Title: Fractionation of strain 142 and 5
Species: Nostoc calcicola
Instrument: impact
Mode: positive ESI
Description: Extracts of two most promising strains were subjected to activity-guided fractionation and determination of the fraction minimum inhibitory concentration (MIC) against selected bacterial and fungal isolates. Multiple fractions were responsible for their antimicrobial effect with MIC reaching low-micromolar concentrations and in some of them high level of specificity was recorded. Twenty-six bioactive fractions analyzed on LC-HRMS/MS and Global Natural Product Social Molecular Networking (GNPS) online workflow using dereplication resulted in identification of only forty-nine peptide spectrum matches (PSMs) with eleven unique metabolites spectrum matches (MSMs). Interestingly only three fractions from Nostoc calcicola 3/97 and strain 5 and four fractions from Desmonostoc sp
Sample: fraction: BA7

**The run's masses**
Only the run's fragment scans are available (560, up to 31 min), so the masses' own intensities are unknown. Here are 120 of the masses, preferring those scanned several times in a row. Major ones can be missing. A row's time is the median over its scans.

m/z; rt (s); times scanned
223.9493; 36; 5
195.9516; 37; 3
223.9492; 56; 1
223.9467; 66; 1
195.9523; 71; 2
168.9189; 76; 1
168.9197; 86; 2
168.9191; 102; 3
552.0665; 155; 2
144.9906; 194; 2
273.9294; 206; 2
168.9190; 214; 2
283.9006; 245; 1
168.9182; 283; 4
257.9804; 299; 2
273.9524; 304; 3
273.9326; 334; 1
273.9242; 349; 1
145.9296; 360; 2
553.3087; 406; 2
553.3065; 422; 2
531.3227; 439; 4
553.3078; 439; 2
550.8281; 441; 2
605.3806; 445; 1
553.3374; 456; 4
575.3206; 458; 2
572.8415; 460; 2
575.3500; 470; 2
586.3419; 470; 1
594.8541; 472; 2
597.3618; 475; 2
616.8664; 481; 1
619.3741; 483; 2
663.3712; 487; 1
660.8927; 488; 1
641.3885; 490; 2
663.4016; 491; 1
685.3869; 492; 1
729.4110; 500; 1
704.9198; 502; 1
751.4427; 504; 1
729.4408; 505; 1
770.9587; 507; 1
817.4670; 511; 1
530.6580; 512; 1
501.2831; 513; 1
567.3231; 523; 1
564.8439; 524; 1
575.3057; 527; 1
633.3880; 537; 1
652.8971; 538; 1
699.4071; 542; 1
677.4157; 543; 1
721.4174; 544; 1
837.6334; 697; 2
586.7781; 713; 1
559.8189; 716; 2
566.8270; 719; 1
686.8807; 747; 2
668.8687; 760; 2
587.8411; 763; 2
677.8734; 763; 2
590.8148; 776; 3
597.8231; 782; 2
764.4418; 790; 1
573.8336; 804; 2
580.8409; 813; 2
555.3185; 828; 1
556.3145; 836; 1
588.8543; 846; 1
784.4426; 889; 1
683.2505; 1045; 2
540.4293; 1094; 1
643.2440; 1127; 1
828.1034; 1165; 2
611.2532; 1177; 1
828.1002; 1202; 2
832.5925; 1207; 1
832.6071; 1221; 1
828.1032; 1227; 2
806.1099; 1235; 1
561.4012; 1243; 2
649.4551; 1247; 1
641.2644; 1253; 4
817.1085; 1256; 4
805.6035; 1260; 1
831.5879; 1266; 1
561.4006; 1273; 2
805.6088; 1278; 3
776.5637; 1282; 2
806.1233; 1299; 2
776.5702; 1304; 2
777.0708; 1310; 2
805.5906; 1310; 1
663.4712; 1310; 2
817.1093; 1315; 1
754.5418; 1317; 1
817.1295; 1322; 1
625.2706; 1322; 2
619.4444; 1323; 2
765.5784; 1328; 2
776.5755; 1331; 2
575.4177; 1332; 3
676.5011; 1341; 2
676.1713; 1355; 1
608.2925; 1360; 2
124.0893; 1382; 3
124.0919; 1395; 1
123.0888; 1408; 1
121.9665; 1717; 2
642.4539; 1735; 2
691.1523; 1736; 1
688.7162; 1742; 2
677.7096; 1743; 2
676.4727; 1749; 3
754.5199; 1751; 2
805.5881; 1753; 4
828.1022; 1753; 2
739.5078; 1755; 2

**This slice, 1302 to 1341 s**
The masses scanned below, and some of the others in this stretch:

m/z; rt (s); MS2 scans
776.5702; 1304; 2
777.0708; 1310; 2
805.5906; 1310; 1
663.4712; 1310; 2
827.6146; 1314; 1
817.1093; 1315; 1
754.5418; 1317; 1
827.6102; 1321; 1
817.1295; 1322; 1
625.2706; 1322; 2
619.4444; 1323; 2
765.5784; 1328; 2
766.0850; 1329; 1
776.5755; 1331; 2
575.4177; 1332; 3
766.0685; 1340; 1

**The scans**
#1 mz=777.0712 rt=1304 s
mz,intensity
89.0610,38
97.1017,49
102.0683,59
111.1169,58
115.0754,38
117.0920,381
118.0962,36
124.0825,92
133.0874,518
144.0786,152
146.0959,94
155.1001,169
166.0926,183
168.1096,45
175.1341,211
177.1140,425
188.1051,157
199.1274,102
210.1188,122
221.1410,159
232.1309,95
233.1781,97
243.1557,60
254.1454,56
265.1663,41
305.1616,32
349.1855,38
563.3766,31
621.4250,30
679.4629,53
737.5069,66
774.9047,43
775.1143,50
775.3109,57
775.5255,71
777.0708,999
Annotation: Fragments with one fitting formula: 111.1169 C8H15+, 97.1017 C7H13+, 89.0610 C4H9O2+. No formula scored well. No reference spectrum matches.

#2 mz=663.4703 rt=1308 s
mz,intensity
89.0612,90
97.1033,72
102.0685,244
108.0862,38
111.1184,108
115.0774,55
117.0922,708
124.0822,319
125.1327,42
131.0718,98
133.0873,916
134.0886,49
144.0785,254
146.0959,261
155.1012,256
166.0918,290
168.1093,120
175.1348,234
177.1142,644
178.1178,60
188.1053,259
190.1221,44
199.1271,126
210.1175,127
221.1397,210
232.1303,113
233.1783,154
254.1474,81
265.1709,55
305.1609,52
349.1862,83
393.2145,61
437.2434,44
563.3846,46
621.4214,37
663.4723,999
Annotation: Best ion formula, uncertain: C33H68NaO11+.
Peak assignments: 663.4723 precursor | 621.4214 C30H62NaO11+ loss of C3H6 | 563.3846 C27H56NaO10+ | 437.2434 C18H38NaO10+ | 393.2145 C16H34NaO9+ | 233.1783 C12H25O4+ | 175.1348 C9H19O3+ | 125.1327 C9H17+ | 117.0922 C6H13O2+ | 115.0774 C6H11O2+ | 111.1184 C8H15+ | 97.1033 C7H13+ | 89.0612 C4H9O2+

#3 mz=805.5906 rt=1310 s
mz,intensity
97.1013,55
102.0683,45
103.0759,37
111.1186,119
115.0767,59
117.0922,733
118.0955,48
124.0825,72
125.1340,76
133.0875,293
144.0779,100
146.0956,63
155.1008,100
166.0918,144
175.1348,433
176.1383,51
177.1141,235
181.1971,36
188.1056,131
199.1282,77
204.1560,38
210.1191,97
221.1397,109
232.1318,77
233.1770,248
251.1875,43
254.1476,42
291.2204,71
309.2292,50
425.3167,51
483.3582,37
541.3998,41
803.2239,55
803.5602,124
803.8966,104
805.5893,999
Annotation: Fragments with one fitting formula: 125.1340 C9H17+, 111.1186 C8H15+, 97.1013 C7H13+. No formula scored well. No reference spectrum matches.

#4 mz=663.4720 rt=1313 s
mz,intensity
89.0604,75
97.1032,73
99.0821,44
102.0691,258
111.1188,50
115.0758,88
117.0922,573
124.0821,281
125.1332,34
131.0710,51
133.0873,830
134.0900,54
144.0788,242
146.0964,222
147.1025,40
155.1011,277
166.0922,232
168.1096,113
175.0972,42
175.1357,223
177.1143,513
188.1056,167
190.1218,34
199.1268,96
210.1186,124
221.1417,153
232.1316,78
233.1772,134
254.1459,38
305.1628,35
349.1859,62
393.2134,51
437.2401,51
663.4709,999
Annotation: Best ion formula, uncertain: C33H68NaO11+.
Peak assignments: 663.4709 precursor | 437.2401 C18H38NaO10+ | 393.2134 C16H34NaO9+ | 233.1772 C12H25O4+ | 175.1357 C9H19O3+ | 175.0972 C8H15O4+ | 125.1332 C9H17+ | 117.0922 C6H13O2+ | 115.0758 C6H11O2+ | 111.1188 C8H15+ | 99.0821 C6H11O+ | 97.1032 C7H13+ | 89.0604 C4H9O2+

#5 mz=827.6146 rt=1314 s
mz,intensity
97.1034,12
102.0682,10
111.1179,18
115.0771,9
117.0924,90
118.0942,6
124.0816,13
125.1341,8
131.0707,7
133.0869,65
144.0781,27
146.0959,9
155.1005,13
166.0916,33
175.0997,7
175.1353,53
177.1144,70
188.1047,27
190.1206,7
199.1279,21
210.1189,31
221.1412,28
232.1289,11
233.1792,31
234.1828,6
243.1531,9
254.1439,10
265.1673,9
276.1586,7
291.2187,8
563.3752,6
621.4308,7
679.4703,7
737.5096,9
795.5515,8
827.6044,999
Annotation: Fragments with one fitting formula: 125.1341 C9H17+, 111.1179 C8H15+, 97.1034 C7H13+. No formula scored well. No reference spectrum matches.

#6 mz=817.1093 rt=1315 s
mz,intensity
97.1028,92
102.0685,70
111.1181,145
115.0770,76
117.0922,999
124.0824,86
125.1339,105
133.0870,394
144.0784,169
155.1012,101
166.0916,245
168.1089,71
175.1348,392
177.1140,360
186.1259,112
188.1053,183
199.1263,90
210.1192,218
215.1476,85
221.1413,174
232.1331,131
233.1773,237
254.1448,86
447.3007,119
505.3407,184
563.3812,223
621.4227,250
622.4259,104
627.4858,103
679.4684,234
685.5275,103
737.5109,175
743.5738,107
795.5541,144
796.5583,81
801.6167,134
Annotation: Fragments with one fitting formula: 125.1339 C9H17+, 111.1181 C8H15+, 97.1028 C7H13+. No formula scored well. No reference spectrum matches.

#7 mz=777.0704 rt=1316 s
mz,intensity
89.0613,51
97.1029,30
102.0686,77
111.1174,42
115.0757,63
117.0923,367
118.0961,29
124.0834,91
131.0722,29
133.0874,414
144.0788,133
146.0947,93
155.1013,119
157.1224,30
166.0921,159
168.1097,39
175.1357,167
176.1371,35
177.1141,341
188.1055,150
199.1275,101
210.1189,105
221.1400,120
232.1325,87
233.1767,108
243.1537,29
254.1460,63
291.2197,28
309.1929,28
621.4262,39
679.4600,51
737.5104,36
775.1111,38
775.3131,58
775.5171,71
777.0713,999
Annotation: Fragments with one fitting formula: 111.1174 C8H15+, 97.1029 C7H13+, 89.0613 C4H9O2+. No formula scored well. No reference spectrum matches.

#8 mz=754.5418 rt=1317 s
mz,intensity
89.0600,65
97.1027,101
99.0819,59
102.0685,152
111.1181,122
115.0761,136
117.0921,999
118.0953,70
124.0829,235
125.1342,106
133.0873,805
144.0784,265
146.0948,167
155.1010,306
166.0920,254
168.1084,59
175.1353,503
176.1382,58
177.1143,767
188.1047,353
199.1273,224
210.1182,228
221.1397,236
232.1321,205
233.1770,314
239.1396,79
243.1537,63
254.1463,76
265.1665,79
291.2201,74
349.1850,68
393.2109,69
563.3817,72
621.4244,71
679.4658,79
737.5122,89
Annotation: Fragments with one fitting formula: 125.1342 C9H17+, 111.1181 C8H15+, 97.1027 C7H13+, 89.0600 C4H9O2+. Ranked ion formulas (unconfirmed): C42H77NO8P+ 0.41. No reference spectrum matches.

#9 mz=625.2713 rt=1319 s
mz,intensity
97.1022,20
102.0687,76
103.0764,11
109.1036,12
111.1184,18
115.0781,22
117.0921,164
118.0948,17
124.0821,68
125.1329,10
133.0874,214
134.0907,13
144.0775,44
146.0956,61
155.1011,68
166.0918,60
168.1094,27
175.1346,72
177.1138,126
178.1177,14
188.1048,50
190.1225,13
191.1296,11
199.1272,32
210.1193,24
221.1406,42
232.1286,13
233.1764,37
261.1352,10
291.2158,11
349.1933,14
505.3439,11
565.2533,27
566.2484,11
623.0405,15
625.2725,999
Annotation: Mass differences fit C2H4O2 to 565.2533. Fragments with one fitting formula: 111.1184 C8H15+, 109.1036 C8H13+, 97.1022 C7H13+. No formula scored well. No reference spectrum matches.

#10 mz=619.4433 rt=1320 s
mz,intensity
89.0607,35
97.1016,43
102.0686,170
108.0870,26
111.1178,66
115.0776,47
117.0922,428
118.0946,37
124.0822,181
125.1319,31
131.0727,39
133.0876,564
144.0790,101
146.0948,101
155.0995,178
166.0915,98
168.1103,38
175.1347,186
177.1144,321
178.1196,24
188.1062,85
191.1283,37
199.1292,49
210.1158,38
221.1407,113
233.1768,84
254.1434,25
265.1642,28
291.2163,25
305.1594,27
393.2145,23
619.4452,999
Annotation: Ion C31H64NaO10+, likely [M+Na]+ of C31H64O10; structure open.
Peak assignments: 619.4452 precursor | 393.2145 C16H34NaO9+ | 265.1642 C12H25O6+ | 233.1768 C12H25O4+ | 191.1283 C9H19O4+ | 175.1347 C9H19O3+ | 125.1319 C9H17+ | 117.0922 C6H13O2+ | 115.0776 C6H11O2+ | 111.1178 C8H15+ | 97.1016 C7H13+ | 89.0607 C4H9O2+

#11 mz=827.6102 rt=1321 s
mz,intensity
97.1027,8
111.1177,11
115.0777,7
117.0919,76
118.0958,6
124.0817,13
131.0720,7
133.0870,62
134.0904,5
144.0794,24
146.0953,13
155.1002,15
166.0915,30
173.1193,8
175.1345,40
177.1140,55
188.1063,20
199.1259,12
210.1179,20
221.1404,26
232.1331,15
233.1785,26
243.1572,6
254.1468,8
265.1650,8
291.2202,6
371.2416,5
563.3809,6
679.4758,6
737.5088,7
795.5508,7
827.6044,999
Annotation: Fragments with one fitting formula: 115.0777 C6H11O2+, 111.1177 C8H15+, 97.1027 C7H13+. No formula scored well. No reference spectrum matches.

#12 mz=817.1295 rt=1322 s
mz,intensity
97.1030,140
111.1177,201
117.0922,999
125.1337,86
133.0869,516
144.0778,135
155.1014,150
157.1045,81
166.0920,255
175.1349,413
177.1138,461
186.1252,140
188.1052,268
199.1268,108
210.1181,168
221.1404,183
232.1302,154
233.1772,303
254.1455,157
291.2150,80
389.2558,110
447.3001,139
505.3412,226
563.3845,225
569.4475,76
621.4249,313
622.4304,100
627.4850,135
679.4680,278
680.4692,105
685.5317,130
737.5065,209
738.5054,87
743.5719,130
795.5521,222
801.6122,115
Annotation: Fragments with one fitting formula: 125.1337 C9H17+, 111.1177 C8H15+, 97.1030 C7H13+. No formula scored well. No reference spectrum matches.

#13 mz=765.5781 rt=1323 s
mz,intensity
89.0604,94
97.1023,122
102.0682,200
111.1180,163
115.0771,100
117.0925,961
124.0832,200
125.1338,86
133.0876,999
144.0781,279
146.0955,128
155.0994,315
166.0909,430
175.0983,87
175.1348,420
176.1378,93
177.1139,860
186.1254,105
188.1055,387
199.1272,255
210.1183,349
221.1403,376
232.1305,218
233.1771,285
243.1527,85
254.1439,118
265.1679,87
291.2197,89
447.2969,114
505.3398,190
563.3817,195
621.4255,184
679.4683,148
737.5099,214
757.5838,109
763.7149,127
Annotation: Fragments with one fitting formula: 125.1338 C9H17+, 111.1180 C8H15+, 97.1023 C7H13+, 89.0604 C4H9O2+. No formula scored well. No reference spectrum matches.

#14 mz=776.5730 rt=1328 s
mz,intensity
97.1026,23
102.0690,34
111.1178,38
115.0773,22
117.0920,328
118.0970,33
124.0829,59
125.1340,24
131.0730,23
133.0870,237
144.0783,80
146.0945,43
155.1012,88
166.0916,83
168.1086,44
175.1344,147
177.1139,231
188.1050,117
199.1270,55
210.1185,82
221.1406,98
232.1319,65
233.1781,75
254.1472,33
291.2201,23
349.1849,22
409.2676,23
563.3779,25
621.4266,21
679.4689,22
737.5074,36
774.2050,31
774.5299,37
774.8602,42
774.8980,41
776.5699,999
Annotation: Fragments with one fitting formula: 125.1340 C9H17+, 111.1178 C8H15+, 97.1026 C7H13+. No formula scored well. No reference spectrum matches.

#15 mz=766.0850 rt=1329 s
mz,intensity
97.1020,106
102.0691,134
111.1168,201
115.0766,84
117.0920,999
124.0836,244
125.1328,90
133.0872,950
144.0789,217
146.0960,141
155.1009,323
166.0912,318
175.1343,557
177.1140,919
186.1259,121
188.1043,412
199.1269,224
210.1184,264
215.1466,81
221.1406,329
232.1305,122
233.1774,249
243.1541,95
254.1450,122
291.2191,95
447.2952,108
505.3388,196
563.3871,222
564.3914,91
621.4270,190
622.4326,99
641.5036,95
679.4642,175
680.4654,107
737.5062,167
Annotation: Fragments with one fitting formula: 125.1328 C9H17+, 111.1168 C8H15+, 97.1020 C7H13+. No formula scored well. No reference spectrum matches.

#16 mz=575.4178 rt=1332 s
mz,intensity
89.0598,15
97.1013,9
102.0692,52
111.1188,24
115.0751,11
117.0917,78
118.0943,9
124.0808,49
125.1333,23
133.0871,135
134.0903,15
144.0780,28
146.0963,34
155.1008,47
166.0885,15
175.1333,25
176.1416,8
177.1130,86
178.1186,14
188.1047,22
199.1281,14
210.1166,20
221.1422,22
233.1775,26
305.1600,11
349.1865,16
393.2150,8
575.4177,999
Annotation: Best ion formula, uncertain: C29H60NaO9+. Another ion of the same compound would help confirm this.
Peak assignments: 575.4177 precursor | 393.2150 C16H34NaO9+ | 349.1865 C14H30NaO8+ | 233.1775 C12H25O4+ | 175.1333 C9H19O3+ | 125.1333 C9H17+ | 117.0917 C6H13O2+ | 115.0751 C6H11O2+ | 111.1188 C8H15+ | 97.1013 C7H13+ | 89.0598 C4H9O2+

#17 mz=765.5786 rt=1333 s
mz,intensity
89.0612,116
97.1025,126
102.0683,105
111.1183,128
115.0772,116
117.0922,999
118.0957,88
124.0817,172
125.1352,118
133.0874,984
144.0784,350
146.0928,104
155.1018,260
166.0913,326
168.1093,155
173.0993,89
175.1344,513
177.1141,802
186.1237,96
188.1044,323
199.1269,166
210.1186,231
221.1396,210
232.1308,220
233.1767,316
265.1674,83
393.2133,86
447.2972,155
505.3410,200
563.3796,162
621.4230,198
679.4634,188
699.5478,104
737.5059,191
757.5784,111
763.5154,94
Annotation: Fragments with one fitting formula: 125.1352 C9H17+, 111.1183 C8H15+, 97.1025 C7H13+, 89.0612 C4H9O2+. No formula scored well. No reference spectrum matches.

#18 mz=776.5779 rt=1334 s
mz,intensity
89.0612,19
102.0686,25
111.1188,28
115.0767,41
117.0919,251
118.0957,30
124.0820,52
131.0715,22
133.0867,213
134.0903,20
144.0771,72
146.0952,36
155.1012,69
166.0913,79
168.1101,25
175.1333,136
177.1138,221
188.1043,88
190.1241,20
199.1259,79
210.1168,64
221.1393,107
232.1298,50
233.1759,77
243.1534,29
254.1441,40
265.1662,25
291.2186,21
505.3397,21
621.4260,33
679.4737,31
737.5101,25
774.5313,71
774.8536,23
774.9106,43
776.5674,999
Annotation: Best ion formula, uncertain: C38H82NO14+. This spectrum alone may not be enough to confirm it.
Chance of each structure for C38H78O14 [M+NH4]+: 0.17 CCCCCCCCCCCCOCCOCCOCCOCCOCCOCCOCCOCCOCCOCCOCCOCCOCCO | 0.83 not listed
Peak assignments: 291.2186 C15H31O5+ | 265.1662 C12H25O6+ | 233.1759 C12H25O4+ | 190.1241 C12H16NO+ | 175.1333 C9H19O3+ | 117.0919 C6H13O2+ | 115.0767 C6H11O2+ | 111.1188 C8H15+ | 89.0612 C4H9O2+

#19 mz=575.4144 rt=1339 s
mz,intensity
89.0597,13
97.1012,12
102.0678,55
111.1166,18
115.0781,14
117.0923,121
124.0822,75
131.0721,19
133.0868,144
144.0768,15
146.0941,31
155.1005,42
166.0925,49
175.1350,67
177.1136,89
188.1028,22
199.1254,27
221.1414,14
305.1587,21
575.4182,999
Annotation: Best ion formula, uncertain: C29H60NaO9+. Another ion of the same compound would help confirm this.
Peak assignments: 575.4182 precursor | 175.1350 C9H19O3+ | 117.0923 C6H13O2+ | 111.1166 C8H15+ | 97.1012 C7H13+ | 89.0597 C4H9O2+

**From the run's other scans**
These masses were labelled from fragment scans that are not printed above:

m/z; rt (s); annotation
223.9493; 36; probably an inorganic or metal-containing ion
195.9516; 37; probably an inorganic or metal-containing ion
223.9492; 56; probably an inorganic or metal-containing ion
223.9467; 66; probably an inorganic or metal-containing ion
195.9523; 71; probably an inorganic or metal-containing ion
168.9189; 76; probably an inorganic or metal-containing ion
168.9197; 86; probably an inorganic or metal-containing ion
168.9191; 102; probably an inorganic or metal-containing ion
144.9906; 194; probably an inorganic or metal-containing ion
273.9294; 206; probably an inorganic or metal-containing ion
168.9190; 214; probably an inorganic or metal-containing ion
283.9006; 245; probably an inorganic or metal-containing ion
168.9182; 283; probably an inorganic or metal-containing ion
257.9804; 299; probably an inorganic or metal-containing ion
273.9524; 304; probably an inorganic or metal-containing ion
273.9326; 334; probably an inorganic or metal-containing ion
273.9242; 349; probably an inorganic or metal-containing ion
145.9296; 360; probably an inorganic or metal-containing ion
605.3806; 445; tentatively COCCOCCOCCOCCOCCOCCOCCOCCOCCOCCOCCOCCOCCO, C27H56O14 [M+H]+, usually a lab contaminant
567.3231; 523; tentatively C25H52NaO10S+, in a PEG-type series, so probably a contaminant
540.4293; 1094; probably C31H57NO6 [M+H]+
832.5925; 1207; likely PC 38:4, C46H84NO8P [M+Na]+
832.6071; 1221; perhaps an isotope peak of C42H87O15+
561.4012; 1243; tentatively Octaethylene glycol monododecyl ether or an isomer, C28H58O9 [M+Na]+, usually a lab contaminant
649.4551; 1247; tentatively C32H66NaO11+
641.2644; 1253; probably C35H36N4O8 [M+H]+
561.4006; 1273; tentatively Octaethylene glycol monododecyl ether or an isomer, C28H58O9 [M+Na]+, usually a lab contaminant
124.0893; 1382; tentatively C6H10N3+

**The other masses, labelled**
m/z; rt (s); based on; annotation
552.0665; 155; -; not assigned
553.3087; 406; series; probably a PEG-type polymer or detergent, one of a series with steps of C2H4O
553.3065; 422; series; probably a PEG-type polymer or detergent, one of a series with steps of C2H4O
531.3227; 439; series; probably a PEG-type polymer or detergent, one of a series with steps of C2H4O
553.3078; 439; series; probably a PEG-type polymer or detergent, one of a series with steps of C2H4O
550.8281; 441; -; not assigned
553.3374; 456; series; probably a PEG-type polymer or detergent, one of a series with steps of C2H4O
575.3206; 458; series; probably a PEG-type polymer or detergent, one of a series with steps of C2H4O
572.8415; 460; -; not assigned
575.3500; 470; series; probably a PEG-type polymer or detergent, one of a series with steps of C2H4O
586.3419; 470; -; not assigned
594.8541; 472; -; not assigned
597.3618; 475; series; probably a PEG-type polymer or detergent, one of a series with steps of C2H4O
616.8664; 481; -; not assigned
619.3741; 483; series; probably a PEG-type polymer or detergent, one of a series with steps of C2H4O
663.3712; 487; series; probably a PEG-type polymer or detergent, one of a series with steps of C2H4O
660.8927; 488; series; probably a PEG-type polymer or detergent, one of a series with steps of C2H4O
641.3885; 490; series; probably a PEG-type polymer or detergent, one of a series with steps of C2H4O
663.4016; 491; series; probably a PEG-type polymer or detergent, one of a series with steps of C2H4O
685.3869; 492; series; probably a PEG-type polymer or detergent, one of a series with steps of C2H4O
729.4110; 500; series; probably a PEG-type polymer or detergent, one of a series with steps of C2H4O
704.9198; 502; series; probably a PEG-type polymer or detergent, one of a series with steps of C2H4O
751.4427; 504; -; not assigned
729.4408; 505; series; probably a PEG-type polymer or detergent, one of a series with steps of C2H4O
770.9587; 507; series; probably a PEG-type polymer or detergent, one of a series with steps of C2H4O
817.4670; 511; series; probably a PEG-type polymer or detergent, one of a series with steps of C2H4O
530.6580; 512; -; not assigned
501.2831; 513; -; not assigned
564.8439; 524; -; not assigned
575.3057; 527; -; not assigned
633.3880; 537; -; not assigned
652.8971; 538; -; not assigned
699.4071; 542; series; probably a PEG-type polymer or detergent, one of a series with steps of C2H4O
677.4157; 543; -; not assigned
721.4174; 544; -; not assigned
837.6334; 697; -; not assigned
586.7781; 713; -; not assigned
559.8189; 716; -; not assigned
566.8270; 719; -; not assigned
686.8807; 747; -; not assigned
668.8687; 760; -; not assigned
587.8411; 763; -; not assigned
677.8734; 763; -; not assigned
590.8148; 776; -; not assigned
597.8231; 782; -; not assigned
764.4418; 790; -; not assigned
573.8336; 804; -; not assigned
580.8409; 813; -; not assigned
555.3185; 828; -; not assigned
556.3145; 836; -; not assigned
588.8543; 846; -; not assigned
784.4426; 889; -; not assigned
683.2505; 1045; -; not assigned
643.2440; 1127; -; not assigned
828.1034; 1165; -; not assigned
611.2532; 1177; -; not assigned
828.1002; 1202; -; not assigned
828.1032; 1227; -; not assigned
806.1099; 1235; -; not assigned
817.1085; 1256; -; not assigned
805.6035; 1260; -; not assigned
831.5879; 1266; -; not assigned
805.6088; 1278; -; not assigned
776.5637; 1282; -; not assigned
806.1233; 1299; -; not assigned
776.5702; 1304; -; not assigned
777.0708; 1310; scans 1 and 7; not assigned
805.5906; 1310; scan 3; not assigned
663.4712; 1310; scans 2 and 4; tentatively C33H68NaO11+
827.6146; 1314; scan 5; not assigned
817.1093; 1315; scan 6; not assigned
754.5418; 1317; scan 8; not assigned
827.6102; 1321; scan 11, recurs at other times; not assigned (perhaps background, or a peak's tail)
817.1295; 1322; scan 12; not assigned
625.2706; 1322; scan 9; not assigned
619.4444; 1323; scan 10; probably C31H64O10 [M+Na]+
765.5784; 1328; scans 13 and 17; not assigned
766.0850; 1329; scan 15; not assigned
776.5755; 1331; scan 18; tentatively C38H82NO14+
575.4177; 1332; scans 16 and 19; tentatively C29H60NaO9+
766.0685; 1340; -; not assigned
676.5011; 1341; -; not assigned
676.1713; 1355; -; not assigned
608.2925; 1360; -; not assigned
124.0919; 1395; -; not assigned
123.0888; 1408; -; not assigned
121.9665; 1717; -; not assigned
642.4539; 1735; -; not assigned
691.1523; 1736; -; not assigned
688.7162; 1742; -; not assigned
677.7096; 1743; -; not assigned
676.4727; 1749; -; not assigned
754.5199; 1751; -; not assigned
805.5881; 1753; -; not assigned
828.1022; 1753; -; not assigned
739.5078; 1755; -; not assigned